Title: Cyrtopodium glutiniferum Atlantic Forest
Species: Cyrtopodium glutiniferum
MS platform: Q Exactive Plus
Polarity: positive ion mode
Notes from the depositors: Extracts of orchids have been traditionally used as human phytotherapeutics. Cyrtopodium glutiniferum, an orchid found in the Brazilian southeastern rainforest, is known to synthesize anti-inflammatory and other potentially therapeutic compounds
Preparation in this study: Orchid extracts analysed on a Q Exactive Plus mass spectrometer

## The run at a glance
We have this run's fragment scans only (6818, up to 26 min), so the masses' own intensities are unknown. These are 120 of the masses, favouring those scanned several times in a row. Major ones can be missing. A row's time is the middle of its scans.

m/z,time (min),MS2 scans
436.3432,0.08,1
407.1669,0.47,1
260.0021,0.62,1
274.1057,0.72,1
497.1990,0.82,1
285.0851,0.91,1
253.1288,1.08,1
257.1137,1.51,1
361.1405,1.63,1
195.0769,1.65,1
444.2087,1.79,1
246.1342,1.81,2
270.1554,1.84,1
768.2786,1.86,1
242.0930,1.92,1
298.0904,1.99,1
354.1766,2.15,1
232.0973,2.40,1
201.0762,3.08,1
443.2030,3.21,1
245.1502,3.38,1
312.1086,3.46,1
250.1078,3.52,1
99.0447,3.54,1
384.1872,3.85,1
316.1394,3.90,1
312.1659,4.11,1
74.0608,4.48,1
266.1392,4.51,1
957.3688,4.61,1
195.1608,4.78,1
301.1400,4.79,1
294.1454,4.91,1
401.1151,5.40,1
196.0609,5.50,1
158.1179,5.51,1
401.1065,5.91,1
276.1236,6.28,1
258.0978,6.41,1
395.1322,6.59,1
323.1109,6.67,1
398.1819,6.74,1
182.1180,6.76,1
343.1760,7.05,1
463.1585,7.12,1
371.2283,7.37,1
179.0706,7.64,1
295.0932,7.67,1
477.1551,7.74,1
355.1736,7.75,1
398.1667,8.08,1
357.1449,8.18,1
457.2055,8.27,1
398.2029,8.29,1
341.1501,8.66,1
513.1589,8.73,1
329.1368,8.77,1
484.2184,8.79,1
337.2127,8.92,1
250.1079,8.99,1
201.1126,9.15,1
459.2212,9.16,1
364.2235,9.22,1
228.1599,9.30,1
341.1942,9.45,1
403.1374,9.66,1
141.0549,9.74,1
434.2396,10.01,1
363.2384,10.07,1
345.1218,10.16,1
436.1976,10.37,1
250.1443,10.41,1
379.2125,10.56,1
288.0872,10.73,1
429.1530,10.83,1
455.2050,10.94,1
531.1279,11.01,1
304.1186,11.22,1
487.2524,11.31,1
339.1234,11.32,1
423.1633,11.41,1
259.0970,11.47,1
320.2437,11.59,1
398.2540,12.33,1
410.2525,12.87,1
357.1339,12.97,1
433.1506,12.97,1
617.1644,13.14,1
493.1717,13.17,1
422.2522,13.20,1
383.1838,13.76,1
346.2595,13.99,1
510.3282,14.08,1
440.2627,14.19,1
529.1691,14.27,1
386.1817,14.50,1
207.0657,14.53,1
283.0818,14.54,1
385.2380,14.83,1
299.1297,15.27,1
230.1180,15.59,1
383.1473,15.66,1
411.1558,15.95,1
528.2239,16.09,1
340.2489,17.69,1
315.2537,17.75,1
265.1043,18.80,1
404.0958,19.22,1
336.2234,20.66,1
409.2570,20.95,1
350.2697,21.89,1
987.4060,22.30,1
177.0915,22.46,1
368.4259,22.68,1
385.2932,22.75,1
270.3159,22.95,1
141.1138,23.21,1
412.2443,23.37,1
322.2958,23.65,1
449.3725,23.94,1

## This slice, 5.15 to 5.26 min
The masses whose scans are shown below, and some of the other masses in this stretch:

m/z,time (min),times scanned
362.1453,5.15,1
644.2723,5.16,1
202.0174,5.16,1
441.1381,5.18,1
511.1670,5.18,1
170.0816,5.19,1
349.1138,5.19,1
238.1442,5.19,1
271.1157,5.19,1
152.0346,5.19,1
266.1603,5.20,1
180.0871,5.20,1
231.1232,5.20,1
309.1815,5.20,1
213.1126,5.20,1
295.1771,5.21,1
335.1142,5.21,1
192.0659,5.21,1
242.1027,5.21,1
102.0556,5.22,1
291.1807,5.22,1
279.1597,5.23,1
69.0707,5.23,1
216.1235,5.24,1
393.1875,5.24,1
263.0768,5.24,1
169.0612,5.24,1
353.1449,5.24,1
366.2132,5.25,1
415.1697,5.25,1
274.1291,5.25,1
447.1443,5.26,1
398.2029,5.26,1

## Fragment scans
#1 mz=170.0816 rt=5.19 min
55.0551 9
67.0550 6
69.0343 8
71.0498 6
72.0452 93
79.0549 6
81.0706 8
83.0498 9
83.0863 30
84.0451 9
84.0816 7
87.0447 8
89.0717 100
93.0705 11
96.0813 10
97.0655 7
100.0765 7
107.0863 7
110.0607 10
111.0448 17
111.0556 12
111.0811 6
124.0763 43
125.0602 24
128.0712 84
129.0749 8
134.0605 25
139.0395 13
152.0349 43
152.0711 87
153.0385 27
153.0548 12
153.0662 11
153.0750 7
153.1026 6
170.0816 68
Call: The ion is C8H12NO3+.
Peaks:
- 55.0551 C4H7+
- 67.0550 C5H7+
- 69.0343 C4H5O+
- 71.0498 C4H7O+ loss of C4H5NO2
- 72.0452 C3H6NO+ loss of C5H6O2
- 79.0549 C6H7+ loss of C2H5NO3
- 81.0706 C6H9+ loss of C2H3NO3
- 83.0498 C5H7O+ loss of C3H5NO2
- 83.0863 C6H11+ loss of C2HNO3
- 84.0451 C4H6NO+ loss of C4H6O2
- 84.0816 C5H10N+ loss of C3H2O3
- 87.0447 C4H7O2+ loss of C4H5NO
- 93.0705 C7H9+ loss of CH3NO3
- 96.0813 C6H10N+ loss of C2H2O3
- 97.0655 C6H9O+ loss of C2H3NO2
- 100.0765 C5H10NO+ loss of C3H2O2
- 110.0607 C6H8NO+ loss of C2H4O2
- 111.0448 C6H7O2+ loss of C2H5NO
- 111.0811 C7H11O+ loss of CHNO2
- 124.0763 C7H10NO+ loss of CH2O2
- 125.0602 C7H9O2+ loss of CH3NO
- 128.0712 C6H10NO2+ loss of C2H2O
- 134.0605 C8H8NO+ loss of 2 H2O
- 139.0395 C7H7O3+ loss of CH5N
- 152.0711 C8H10NO2+ loss of H2O
- 153.0548 C8H9O3+ loss of NH3
- 170.0816 C8H12NO3+ (precursor)

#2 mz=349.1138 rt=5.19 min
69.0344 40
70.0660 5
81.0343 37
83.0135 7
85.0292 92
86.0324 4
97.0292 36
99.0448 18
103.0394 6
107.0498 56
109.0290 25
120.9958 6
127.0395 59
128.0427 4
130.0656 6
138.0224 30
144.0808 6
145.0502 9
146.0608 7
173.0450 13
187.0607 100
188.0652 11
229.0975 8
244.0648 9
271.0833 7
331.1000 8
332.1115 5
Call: The ion is C14H21O10+.
Peaks:
- 69.0344 C4H5O+
- 81.0343 C5H5O+
- 83.0135 C4H3O2+
- 85.0292 C4H5O2+
- 97.0292 C5H5O2+
- 99.0448 C5H7O2+
- 103.0394 C4H7O3+
- 107.0498 C7H7O+
- 109.0290 C6H5O2+
- 127.0395 C6H7O3+
- 145.0502 C6H9O4+
- 173.0450 C7H9O5+
- 187.0607 C8H11O5+
- 271.0833 C12H15O7+ loss of C2H6O3

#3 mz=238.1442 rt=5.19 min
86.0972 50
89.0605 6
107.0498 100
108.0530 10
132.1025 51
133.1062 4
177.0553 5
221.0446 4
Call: C13H20NO3+; most likely C13H19NO3 as [M+H]+. No structure assigned.
Peaks:
- 86.0972 C5H12N+
- 107.0498 C7H7O+
- 132.1025 C6H14NO2+

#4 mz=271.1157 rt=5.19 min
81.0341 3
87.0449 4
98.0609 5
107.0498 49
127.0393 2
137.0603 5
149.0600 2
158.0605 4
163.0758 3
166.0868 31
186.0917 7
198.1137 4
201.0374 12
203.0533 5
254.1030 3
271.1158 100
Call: Tentative composition C11H20NaO6+.
Peaks:
- 81.0341 C5H5O+
- 87.0449 C4H7O2+
- 107.0498 C7H7O+
- 127.0393 C6H7O3+
- 137.0603 C8H9O2+
- 149.0600 C9H9O2+
- 163.0758 C10H11O2+
- 201.0374 C6H10NaO6+ loss of C5H10
- 203.0533 C6H12NaO6+ loss of C5H8
- 271.1158 C11H20NaO6+ (precursor)

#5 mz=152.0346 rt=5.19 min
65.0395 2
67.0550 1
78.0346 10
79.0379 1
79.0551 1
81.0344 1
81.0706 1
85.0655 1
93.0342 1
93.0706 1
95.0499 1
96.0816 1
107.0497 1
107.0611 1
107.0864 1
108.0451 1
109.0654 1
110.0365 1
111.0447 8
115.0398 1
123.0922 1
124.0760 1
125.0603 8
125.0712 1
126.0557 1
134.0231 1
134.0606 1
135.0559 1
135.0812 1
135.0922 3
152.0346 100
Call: Tentative composition C7H6NO3+.

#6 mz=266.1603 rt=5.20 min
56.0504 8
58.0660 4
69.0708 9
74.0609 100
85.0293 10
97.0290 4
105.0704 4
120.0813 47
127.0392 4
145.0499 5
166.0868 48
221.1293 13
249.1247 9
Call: The ion is C11H24NO6+.
Peaks:
- 69.0708 C5H9+
- 85.0293 C4H5O2+
- 97.0290 C5H5O2+
- 105.0704 C8H9+
- 127.0392 C6H7O3+
- 145.0499 C6H9O4+
- 166.0868 C9H12NO2+

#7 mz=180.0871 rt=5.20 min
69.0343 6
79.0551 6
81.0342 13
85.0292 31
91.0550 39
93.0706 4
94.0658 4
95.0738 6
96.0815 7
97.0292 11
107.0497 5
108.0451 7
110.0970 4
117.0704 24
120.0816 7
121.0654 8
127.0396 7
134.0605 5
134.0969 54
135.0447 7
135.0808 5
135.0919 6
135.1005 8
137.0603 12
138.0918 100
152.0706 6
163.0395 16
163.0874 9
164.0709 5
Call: Tentative composition C6H14NO5+. Some main peaks are unassigned, so the spectrum may be mixed.

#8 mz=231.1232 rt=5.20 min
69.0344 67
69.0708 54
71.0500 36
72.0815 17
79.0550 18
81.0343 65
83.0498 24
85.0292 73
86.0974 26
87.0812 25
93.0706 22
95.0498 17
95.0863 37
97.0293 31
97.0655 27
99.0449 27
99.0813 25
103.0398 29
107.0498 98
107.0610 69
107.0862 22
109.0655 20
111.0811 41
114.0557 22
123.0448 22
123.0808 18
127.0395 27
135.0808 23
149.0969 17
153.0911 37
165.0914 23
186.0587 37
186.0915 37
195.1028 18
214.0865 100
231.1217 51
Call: Precursor loses 2 H2O to 195.1028, C5H8O4 to 99.0813, C6H10O5 to 69.0708. Fragments with one fitting formula: 127.0395 C6H7O3+, 123.0808 C8H11O+, 111.0811 C7H11O+, 109.0655 C7H9O+, 107.0862 C8H11+, 107.0610 C6H7N2+, 103.0398 C4H7O3+, 99.0813 C6H11O+, 99.0449 C5H7O2+, 97.0655 C6H9O+, 97.0293 C5H5O2+, 95.0863 C7H11+, 95.0498 C6H7O+, 93.0706 C7H9+, 87.0812 C5H11O+, 86.0974 C5H12N+, 85.0292 C4H5O2+, 83.0498 C5H7O+, 81.0343 C5H5O+, 79.0550 C6H7+, 72.0815 C4H10N+.

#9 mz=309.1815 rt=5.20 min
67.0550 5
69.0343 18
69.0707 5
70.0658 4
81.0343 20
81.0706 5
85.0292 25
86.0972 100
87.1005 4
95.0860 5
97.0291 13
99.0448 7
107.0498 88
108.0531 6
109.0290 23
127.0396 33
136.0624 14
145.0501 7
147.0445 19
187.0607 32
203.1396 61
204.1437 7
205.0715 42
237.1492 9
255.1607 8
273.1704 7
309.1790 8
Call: C16H25N2O4+; most likely C16H24N2O4 as [M+H]+. No structure assigned.
Peaks:
- 67.0550 C5H7+
- 69.0343 C4H5O+
- 69.0707 C5H9+
- 70.0658 C4H8N+
- 81.0343 C5H5O+
- 81.0706 C6H9+
- 85.0292 C4H5O2+
- 86.0972 C5H12N+
- 95.0860 C7H11+
- 97.0291 C5H5O2+
- 99.0448 C5H7O2+
- 107.0498 C7H7O+
- 109.0290 C6H5O2+
- 127.0396 C6H7O3+
- 145.0501 C6H9O4+
- 147.0445 C9H7O2+
- 203.1396 C9H19N2O3+
- 237.1492 C14H21O3+ loss of C2H4N2O
- 255.1607 C14H23O4+ loss of C2H2N2
- 309.1790 C16H25N2O4+ (precursor)

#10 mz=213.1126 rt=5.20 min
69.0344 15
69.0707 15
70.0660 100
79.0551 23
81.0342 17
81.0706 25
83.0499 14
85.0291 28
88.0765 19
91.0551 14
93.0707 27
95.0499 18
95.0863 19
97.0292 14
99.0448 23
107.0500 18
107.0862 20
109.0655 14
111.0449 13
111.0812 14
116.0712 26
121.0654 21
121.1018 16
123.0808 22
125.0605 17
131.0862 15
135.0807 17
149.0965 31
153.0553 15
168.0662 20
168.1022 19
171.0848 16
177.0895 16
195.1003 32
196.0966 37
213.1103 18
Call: Precursor loses CH2O2 + H2O to 149.0965, C5H8O4 to 81.0706. Fragments with one fitting formula: 168.0662 C8H10NO3+, 153.0553 C8H9O3+, 149.0965 C10H13O+, 135.0807 C9H11O+, 125.0605 C7H9O2+, 123.0808 C8H11O+, 121.1018 C9H13+, 121.0654 C8H9O+, 111.0812 C7H11O+, 111.0449 C6H7O2+, 109.0655 C7H9O+, 107.0862 C8H11+, 107.0500 C7H7O+, 99.0448 C5H7O2+, 97.0292 C5H5O2+, 95.0863 C7H11+, 95.0499 C6H7O+, 93.0707 C7H9+, 91.0551 C7H7+, 88.0765 C4H10NO+, 85.0291 C4H5O2+, 83.0499 C5H7O+, 81.0706 C6H9+, 81.0342 C5H5O+, 79.0551 C6H7+.

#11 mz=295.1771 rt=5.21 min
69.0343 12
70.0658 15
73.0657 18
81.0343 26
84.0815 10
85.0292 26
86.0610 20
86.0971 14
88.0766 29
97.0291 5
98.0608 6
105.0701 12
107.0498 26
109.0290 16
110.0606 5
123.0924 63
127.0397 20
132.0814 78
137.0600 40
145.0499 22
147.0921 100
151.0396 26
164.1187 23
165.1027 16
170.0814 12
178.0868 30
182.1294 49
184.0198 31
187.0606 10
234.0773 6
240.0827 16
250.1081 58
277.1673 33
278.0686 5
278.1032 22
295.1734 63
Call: Tentative formulas, best first: C14H23N4O3+ 0.88. Top candidate: [M+H]+ of C14H22N4O3. If C14H23N4O3+: peaks explained: 277.1673 C14H21N4O2+, 182.1294 C9H16N3O+, 178.0868 C10H12NO2+, 170.0814 C8H12NO3+, 165.1027 C9H13N2O+, 164.1187 C9H14N3+, 151.0396 C8H7O3+, 147.0921 C9H11N2+, 137.0600 C8H9O2+, 132.0814 C9H10N+, 127.0397 C6H7O3+, 123.0924 C7H11N2+, 110.0606 C6H8NO+, 109.0290 C6H5O2+, 107.0498 C7H7O+, 105.0701 C8H9+, 98.0608 C5H8NO+, 97.0291 C5H5O2+, 88.0766 C4H10NO+, 86.0971 C5H12N+, 86.0610 C4H8NO+, 85.0292 C4H5O2+, 84.0815 C5H10N+, 81.0343 C5H5O+, 73.0657 C4H9O+, 70.0658 C4H8N+, 69.0343 C4H5O+. Precursor loses H2O to 277.1673.

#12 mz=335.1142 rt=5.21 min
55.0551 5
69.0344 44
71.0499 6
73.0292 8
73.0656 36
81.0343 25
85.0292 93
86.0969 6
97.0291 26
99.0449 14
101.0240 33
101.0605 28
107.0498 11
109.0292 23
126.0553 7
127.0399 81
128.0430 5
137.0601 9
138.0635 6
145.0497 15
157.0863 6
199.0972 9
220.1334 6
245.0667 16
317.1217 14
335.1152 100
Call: Fragments with one fitting formula: 127.0399 C6H7O3+, 126.0553 C6H8NO2+, 109.0292 C6H5O2+, 107.0498 C7H7O+, 101.0605 C5H9O2+, 101.0240 C4H5O3+, 99.0449 C5H7O2+, 97.0291 C5H5O2+, 86.0969 C5H12N+, 85.0292 C4H5O2+, 81.0343 C5H5O+, 73.0656 C4H9O+, 73.0292 C3H5O2+, 71.0499 C4H7O+.

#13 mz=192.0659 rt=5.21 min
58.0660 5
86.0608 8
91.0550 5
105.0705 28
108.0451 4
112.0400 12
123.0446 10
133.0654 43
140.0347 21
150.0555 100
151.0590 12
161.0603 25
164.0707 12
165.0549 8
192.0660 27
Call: The ion is C10H10NO3+.
Peaks:
- 91.0550 C7H7+
- 105.0705 C8H9+ loss of C2HNO3
- 108.0451 C6H6NO+ loss of C4H4O2
- 112.0400 C5H6NO2+ loss of C5H4O
- 123.0446 C7H7O2+ loss of C3H3NO
- 133.0654 C9H9O+ loss of CHNO2
- 140.0347 C6H6NO3+ loss of C4H4
- 150.0555 C8H8NO2+ loss of C2H2O
- 164.0707 C9H10NO2+ loss of CO
- 165.0549 C9H9O3+ loss of HCN
- 192.0660 C10H10NO3+ (precursor)

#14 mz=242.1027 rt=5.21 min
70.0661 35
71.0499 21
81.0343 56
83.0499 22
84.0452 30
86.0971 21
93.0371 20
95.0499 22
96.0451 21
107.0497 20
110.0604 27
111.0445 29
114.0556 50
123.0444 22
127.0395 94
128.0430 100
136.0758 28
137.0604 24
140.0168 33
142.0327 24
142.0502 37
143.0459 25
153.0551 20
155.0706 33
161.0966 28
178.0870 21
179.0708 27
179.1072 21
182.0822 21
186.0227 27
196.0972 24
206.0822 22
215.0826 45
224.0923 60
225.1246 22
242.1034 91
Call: C11H16NO5+; most likely C11H15NO5 as [M+H]+. No structure assigned.
Peaks:
- 70.0661 C4H8N+
- 71.0499 C4H7O+
- 81.0343 C5H5O+
- 83.0499 C5H7O+
- 84.0452 C4H6NO+
- 86.0971 C5H12N+
- 95.0499 C6H7O+
- 96.0451 C5H6NO+
- 107.0497 C7H7O+
- 110.0604 C6H8NO+
- 111.0445 C6H7O2+
- 114.0556 C5H8NO2+
- 123.0444 C7H7O2+
- 127.0395 C6H7O3+
- 136.0758 C8H10NO+
- 137.0604 C8H9O2+
- 142.0502 C6H8NO3+
- 153.0551 C8H9O3+ loss of C3H7NO2
- 155.0706 C8H11O3+ loss of C3H5NO2
- 178.0870 C10H12NO2+ loss of CH2O2 + H2O
- 179.0708 C10H11O3+ loss of CH5NO2
- 182.0822 C9H12NO3+ loss of C2H4O2
- 196.0972 C10H14NO3+ loss of CH2O2
- 206.0822 C11H12NO3+ loss of 2 H2O
- 224.0923 C11H14NO4+ loss of H2O
- 242.1034 C11H16NO5+ (precursor)

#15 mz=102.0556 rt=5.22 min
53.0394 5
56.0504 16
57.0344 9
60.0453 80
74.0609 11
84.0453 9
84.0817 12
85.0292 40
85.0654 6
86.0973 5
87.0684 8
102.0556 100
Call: The ion is C4H8NO2+.
Peaks:
- 56.0504 C3H6N+ loss of CH2O2
- 57.0344 C3H5O+ loss of CH3NO
- 60.0453 C2H6NO+ loss of C2H2O
- 74.0609 C3H8NO+ loss of CO
- 84.0453 C4H6NO+ loss of H2O
- 85.0292 C4H5O2+ loss of NH3
- 102.0556 C4H8NO2+ (precursor)

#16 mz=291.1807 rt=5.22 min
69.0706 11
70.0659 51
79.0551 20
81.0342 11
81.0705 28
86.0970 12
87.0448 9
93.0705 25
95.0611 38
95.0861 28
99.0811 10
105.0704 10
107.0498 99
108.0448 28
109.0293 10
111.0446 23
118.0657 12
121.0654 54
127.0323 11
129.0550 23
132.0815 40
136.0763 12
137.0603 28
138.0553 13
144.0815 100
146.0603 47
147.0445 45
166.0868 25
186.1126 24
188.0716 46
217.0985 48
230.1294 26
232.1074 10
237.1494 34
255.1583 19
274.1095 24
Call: Precursor loses 3 H2O to 237.1494. Fragments with one fitting formula: 144.0815 C10H10N+, 138.0553 C7H8NO2+, 136.0763 C8H10NO+, 132.0815 C9H10N+, 129.0550 C6H9O3+, 118.0657 C8H8N+, 108.0448 C6H6NO+, 99.0811 C6H11O+, 95.0861 C7H11+, 95.0611 C5H7N2+, 87.0448 C4H7O2+, 86.0970 C5H12N+, 81.0705 C6H9+, 81.0342 C5H5O+, 70.0659 C4H8N+, 69.0706 C5H9+.

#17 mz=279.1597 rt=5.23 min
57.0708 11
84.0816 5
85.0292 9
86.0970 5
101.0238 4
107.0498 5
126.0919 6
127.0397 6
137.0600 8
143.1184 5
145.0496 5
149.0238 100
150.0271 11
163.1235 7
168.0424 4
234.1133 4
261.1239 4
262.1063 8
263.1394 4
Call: C16H23O4+; most likely C16H22O4 as [M+H]+. No structure assigned.
Peaks:
- 57.0708 C4H9+
- 85.0292 C4H5O2+
- 101.0238 C4H5O3+
- 107.0498 C7H7O+
- 127.0397 C6H7O3+
- 137.0600 C8H9O2+
- 145.0496 C6H9O4+
- 149.0238 C8H5O3+
Candidates for C16H22O4 [M+H]+, with the chance of each:
- 0.10 Octyl hydrogen phthalate, CCCCCCCCOC(=O)c1ccccc1C(=O)O
- 0.05 Diisobutyl phthalate, CC(C)COC(=O)c1ccccc1C(=O)OCC(C)C
- 0.05 Dibutyl phthalate, CCCCOC(=O)c1ccccc1C(=O)OCCCC
- 0.80 none of these

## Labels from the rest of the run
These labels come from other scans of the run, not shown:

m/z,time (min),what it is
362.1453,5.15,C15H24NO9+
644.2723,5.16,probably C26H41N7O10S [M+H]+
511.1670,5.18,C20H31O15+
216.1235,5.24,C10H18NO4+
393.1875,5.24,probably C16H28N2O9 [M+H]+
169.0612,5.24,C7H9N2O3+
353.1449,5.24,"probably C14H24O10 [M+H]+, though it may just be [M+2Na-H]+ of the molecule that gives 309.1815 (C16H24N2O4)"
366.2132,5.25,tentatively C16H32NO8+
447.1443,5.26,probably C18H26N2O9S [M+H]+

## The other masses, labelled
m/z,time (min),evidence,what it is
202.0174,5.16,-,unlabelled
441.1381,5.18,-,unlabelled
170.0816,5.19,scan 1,C8H12NO3+
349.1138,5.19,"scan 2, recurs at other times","C14H21O10+ (perhaps background, or a peak's tail)"
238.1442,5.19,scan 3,probably C13H19NO3 [M+H]+
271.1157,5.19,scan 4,tentatively C11H20NaO6+
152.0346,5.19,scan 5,tentatively C7H6NO3+
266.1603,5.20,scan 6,C11H24NO6+
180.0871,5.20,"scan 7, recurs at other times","tentatively C6H14NO5+ (the spectrum may be mixed) (perhaps background, or a peak's tail)"
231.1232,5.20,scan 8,unlabelled
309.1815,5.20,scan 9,probably C16H24N2O4 [M+H]+
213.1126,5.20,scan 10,unlabelled
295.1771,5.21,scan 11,unlabelled
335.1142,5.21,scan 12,unlabelled
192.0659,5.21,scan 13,C10H10NO3+
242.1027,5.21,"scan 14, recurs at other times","probably C11H15NO5 [M+H]+ (perhaps background, or a peak's tail)"
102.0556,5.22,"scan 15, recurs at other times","C4H8NO2+ (perhaps background, or a peak's tail)"
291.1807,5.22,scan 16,unlabelled
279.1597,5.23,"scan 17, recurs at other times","probably C16H22O4 [M+H]+ (perhaps background, or a peak's tail)"
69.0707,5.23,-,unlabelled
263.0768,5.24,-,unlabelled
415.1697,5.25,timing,probably [M+Na]+ of the molecule that gives 393.1875 (C16H28N2O9)
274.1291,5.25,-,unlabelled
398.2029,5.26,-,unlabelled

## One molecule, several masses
- At 5.24 min, 2 masses probably come from one molecule, C16H28N2O9: 393.1875 [M+H]+ and 415.1697 [M+Na]+.